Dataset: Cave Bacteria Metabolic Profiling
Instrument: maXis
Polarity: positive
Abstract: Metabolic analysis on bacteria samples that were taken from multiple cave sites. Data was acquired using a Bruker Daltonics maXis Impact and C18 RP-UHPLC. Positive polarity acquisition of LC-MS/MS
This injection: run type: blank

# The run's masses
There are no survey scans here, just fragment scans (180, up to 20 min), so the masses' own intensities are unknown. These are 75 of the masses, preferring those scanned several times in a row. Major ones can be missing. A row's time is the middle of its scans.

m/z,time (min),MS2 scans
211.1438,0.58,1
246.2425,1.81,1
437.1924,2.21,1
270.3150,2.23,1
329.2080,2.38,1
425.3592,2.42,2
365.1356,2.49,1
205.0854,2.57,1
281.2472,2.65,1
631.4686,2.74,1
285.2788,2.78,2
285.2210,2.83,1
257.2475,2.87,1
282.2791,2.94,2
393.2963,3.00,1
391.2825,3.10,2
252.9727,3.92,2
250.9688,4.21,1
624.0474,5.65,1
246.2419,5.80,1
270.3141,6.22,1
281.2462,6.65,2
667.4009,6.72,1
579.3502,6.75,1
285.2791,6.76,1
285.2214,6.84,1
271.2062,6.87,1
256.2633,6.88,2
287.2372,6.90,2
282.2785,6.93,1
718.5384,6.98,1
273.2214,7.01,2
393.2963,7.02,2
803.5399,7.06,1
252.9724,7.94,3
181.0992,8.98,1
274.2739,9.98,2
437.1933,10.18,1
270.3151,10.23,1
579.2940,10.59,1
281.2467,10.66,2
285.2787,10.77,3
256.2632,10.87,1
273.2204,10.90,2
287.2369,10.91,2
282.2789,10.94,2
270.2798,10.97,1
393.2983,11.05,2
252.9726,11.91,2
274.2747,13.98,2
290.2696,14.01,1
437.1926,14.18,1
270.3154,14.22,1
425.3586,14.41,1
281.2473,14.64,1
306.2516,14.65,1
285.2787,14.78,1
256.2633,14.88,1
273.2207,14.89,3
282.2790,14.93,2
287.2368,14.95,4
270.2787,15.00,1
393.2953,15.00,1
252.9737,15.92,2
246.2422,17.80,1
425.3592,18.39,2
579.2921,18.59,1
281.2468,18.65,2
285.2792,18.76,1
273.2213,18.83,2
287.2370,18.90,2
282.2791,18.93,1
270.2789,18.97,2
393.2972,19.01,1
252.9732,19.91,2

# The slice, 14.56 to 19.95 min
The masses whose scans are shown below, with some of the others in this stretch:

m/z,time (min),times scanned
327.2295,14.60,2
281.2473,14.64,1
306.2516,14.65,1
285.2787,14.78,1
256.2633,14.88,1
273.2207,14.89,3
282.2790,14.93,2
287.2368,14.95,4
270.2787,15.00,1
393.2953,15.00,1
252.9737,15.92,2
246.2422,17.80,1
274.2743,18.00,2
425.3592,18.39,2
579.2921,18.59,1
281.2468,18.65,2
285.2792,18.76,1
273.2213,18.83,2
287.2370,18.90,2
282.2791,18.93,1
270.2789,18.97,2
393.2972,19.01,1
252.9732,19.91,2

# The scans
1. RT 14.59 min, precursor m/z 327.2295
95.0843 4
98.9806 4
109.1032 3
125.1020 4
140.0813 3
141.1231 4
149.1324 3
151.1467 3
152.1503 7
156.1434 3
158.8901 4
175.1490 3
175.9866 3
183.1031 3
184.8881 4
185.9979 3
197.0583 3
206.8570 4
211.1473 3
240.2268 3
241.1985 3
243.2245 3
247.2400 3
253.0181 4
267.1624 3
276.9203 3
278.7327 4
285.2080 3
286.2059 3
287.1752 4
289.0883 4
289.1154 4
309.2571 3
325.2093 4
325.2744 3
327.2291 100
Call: Best ion formula, uncertain: C20H32NaO2+. This ion alone may not settle the call.

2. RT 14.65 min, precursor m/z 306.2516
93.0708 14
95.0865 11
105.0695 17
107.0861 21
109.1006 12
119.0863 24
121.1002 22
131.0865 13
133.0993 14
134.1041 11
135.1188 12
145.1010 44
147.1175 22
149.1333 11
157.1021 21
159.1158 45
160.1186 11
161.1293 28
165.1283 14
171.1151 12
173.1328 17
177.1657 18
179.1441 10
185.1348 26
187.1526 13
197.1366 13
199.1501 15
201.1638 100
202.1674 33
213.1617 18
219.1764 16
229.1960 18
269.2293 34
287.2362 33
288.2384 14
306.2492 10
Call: The ion is C20H33O2+. What was isolated is the M+1 isotope of that ion.

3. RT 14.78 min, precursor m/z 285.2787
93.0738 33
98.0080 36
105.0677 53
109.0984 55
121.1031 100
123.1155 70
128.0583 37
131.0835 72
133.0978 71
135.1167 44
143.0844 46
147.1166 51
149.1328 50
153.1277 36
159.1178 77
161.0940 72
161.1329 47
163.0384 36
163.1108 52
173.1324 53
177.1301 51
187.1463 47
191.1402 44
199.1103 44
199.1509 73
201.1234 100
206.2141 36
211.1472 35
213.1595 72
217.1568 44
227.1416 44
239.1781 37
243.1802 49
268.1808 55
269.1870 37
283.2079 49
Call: Best ion formula, uncertain: C18H37O2+. This scan alone may not settle the call. Much of the strong signal is not assigned to this ion.

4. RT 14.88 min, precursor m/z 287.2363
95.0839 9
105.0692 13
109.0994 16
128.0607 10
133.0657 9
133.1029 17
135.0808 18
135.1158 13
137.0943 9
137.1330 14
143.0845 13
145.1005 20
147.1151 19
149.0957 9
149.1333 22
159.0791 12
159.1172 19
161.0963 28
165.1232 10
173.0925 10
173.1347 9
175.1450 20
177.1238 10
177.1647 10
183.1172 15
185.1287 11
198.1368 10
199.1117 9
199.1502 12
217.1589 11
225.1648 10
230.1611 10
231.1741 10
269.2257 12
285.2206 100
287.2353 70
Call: The ion is C20H31O+.
Fragment ions:
287.2353 C20H31O+ (precursor)
269.2257 C20H29+
231.1741 C16H23O+
225.1648 C17H21+
217.1589 C15H21O+
199.1502 C15H19+
177.1647 C13H21+
161.0963 C11H13O+
159.1172 C12H15+
159.0791 C11H11O+
149.1333 C11H17+
149.0957 C10H13O+
147.1151 C11H15+
145.1005 C11H13+
143.0845 C11H11+
137.1330 C10H17+
137.0943 C9H13O+
135.1158 C10H15+
135.0808 C9H11O+
133.1029 C10H13+
133.0657 C9H9O+
109.0994 C8H13+
105.0692 C8H9+
95.0839 C7H11+

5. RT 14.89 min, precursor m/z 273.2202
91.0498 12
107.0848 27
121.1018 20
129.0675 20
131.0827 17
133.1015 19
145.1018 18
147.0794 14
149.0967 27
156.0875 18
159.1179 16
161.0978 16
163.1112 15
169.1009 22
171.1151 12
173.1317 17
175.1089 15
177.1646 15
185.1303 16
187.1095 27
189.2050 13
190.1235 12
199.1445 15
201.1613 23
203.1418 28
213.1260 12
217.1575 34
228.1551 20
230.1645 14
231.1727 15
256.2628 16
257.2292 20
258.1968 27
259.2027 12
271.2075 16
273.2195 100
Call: Best ion formula, uncertain: C19H29O+.
Fragment ions:
273.2195 C19H29O+ (precursor)
231.1727 C16H23O+
217.1575 C15H21O+
203.1418 C14H19O+
177.1646 C13H21+
173.1317 C13H17+
171.1151 C13H15+
163.1112 C11H15O+
161.0978 C11H13O+
159.1179 C12H15+
149.0967 C10H13O+
147.0794 C10H11O+
145.1018 C11H13+
133.1015 C10H13+
121.1018 C9H13+
107.0848 C8H11+
Possible structures for C19H28O [M+H]+ (probability):
CCc1cc2c(cc1C(C)=O)C(C(C)C)C(C)C2(C)C (7%)
2-Androstenone, CC12CCC3C(CCC4CC=CCC43C)C1CCC2=O (4%)
not listed (89%)

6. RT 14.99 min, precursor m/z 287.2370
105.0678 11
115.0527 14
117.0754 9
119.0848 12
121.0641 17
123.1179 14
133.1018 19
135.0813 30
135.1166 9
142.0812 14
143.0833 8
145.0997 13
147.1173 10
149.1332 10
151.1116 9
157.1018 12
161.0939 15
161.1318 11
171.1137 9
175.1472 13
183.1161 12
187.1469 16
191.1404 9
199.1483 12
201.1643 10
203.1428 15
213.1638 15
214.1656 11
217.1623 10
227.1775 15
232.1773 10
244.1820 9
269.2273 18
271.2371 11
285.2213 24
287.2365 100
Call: The ion is C20H31O+.
Fragment ions:
287.2365 C20H31O+ (precursor)
269.2273 C20H29+
227.1775 C17H23+
213.1638 C16H21+
203.1428 C14H19O+
201.1643 C15H21+
199.1483 C15H19+
187.1469 C14H19+
175.1472 C13H19+
161.1318 C12H17+
157.1018 C12H13+
151.1116 C10H15O+
149.1332 C11H17+
147.1173 C11H15+
145.0997 C11H13+
135.1166 C10H15+
135.0813 C9H11O+
133.1018 C10H13+
123.1179 C9H15+
121.0641 C8H9O+
119.0848 C9H11+
115.0527 C9H7+

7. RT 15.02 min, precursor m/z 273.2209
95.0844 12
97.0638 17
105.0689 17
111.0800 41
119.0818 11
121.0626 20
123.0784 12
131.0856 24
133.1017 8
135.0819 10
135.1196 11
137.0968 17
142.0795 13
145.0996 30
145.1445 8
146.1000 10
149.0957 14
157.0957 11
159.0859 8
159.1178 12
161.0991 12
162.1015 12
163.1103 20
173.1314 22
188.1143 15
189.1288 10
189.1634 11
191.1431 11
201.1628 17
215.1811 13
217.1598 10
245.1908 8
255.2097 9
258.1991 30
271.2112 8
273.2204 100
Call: The ion is C19H29O+.
Fragment ions:
273.2204 C19H29O+ (precursor)
255.2097 C19H27+
245.1908 C17H25O+
217.1598 C15H21O+
215.1811 C16H23+
201.1628 C15H21+
191.1431 C13H19O+
189.1634 C14H21+
189.1288 C13H17O+
173.1314 C13H17+
163.1103 C11H15O+
159.1178 C12H15+
149.0957 C10H13O+
145.0996 C11H13+
137.0968 C9H13O+
135.0819 C9H11O+
133.1017 C10H13+
131.0856 C10H11+
111.0800 C7H11O+
105.0689 C8H9+
97.0638 C6H9O+
95.0844 C7H11+

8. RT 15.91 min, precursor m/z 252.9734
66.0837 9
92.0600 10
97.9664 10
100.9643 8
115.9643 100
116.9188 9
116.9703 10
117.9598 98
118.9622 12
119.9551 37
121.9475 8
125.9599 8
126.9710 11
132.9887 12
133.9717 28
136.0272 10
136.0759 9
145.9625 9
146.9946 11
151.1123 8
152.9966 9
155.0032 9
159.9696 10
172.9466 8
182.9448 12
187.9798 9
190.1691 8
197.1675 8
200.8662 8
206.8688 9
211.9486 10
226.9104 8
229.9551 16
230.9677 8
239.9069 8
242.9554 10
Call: Likely inorganic or metal-containing ion. This scan alone may not settle the call.

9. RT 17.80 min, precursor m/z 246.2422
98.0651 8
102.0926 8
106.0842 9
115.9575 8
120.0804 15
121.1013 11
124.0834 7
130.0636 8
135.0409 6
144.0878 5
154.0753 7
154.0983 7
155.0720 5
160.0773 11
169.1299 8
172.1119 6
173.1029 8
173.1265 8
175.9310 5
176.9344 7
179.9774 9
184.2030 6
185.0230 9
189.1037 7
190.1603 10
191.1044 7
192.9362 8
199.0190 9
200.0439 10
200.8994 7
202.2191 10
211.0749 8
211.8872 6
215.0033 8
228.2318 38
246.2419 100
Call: Best ion formula, uncertain: C14H32NO2+.

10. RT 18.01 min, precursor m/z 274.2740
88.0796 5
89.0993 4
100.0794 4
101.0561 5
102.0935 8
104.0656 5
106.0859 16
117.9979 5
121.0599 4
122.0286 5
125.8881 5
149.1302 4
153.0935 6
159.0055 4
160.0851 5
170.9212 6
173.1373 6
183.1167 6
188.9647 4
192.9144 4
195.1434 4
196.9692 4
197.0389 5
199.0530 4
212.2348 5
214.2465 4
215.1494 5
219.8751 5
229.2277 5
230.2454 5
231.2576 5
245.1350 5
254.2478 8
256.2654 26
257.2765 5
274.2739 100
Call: Best ion formula, uncertain: C16H36NO2+.

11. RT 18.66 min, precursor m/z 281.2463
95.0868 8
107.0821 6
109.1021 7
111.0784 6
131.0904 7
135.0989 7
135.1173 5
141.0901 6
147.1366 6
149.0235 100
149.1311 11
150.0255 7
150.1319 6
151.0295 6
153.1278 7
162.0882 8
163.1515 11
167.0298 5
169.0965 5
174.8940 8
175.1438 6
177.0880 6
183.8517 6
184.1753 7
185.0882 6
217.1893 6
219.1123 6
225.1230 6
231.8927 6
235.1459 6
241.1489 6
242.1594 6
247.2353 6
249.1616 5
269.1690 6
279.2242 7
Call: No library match. No confident formula. Small ions: 147.1366 C8H19O2+, 109.1021 C8H13+, 95.0868 C7H11+.

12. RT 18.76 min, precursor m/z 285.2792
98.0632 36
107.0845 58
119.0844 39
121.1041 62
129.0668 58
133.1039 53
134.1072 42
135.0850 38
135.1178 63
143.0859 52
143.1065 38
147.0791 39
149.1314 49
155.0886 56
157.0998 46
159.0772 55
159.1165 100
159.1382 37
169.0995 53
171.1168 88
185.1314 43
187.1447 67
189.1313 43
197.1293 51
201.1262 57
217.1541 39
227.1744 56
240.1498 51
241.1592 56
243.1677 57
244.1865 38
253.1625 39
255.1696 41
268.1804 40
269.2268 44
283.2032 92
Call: Best ion formula, uncertain: C18H37O2+. This scan alone may not settle the call. Much of the strong signal is not assigned to this ion.

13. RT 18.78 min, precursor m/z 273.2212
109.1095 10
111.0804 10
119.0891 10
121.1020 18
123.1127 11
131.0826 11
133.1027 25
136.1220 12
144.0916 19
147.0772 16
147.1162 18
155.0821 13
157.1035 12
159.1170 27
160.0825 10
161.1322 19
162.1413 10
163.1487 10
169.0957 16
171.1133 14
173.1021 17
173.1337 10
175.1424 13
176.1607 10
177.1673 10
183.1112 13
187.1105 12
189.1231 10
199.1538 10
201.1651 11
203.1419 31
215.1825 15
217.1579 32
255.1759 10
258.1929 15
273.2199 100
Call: Best ion formula, uncertain: C19H29O+.

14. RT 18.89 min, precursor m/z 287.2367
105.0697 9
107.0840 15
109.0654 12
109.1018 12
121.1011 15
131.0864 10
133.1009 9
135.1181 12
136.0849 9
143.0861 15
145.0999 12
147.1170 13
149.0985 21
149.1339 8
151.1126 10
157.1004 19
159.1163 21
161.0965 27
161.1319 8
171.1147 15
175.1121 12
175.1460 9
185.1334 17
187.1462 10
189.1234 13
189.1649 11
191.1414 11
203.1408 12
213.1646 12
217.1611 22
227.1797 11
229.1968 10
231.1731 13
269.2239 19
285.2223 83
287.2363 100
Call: The ion is C20H31O+.
Fragment ions:
287.2363 C20H31O+ (precursor)
269.2239 C20H29+
231.1731 C16H23O+
229.1968 C17H25+
227.1797 C17H23+
217.1611 C15H21O+
213.1646 C16H21+
203.1408 C14H19O+
191.1414 C13H19O+
189.1649 C14H21+
187.1462 C14H19+
185.1334 C14H17+
175.1121 C12H15O+
161.1319 C12H17+
161.0965 C11H13O+
159.1163 C12H15+
157.1004 C12H13+
151.1126 C10H15O+
149.1339 C11H17+
147.1170 C11H15+
145.0999 C11H13+
143.0861 C11H11+
135.1181 C10H15+
133.1009 C10H13+
131.0864 C10H11+
121.1011 C9H13+
109.1018 C8H13+
109.0654 C7H9O+
107.0840 C8H11+
105.0697 C8H9+

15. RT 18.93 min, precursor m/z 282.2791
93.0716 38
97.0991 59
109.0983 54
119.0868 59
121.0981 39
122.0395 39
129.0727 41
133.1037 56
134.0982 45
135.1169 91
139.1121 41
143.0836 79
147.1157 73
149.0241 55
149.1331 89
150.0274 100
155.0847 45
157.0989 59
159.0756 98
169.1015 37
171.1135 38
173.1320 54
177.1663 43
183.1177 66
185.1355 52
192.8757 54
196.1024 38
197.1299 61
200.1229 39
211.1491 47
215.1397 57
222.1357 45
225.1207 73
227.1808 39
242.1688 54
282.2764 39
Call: Best ion formula, uncertain: C18H36NO+. Much of the strong signal is not assigned to this ion.

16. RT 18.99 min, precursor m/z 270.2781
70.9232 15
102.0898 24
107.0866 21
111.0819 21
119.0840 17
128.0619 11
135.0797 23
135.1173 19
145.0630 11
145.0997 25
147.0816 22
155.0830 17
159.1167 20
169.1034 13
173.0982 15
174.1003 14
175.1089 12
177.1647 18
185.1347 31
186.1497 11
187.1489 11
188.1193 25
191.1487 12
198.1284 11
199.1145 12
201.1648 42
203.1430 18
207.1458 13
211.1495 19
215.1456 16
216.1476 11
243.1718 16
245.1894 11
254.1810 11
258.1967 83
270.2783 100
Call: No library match. No confident formula.

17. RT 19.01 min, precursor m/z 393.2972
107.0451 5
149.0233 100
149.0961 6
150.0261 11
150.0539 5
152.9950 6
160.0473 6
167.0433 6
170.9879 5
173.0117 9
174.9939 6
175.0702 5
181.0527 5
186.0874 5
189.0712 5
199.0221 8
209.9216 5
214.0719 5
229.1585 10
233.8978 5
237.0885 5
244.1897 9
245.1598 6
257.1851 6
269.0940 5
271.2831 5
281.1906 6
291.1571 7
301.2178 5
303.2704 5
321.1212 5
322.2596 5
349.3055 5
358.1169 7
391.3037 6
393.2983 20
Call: Best ion formula, uncertain: C22H42NaO4+. This scan alone may not settle the call.

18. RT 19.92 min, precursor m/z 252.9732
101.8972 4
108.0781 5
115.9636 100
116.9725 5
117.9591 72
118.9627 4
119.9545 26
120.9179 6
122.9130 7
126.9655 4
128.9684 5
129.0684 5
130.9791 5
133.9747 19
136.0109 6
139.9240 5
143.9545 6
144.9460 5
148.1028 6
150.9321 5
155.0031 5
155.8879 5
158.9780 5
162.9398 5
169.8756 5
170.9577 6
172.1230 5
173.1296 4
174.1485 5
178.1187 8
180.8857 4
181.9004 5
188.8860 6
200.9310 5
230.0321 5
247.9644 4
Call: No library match. Candidate ion formulas, none certain: C9H5N2O3S2+, score 0.15.

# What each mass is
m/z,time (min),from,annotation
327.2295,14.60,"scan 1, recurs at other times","tentatively C20H32NaO2+ (perhaps background, or a peak's tail)"
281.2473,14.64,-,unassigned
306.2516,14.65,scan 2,perhaps an isotope peak of C20H33O2+
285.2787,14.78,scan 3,tentatively C18H37O2+ (the spectrum may be mixed)
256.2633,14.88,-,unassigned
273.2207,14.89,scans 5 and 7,tentatively C19H29O+
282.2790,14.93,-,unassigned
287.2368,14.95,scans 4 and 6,C20H31O+
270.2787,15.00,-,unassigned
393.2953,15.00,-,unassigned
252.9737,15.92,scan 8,probably an inorganic or metal-containing ion
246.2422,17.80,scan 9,tentatively C14H32NO2+
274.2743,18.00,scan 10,tentatively C16H36NO2+
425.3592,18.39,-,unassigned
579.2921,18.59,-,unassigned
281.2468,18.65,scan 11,unassigned
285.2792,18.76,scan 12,tentatively C18H37O2+ (the spectrum may be mixed)
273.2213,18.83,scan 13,tentatively C19H29O+
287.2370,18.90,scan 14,C20H31O+
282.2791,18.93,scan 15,tentatively C18H36NO+ (the spectrum may be mixed)
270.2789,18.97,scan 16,unassigned
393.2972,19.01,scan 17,tentatively C22H42NaO4+
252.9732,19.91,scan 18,unassigned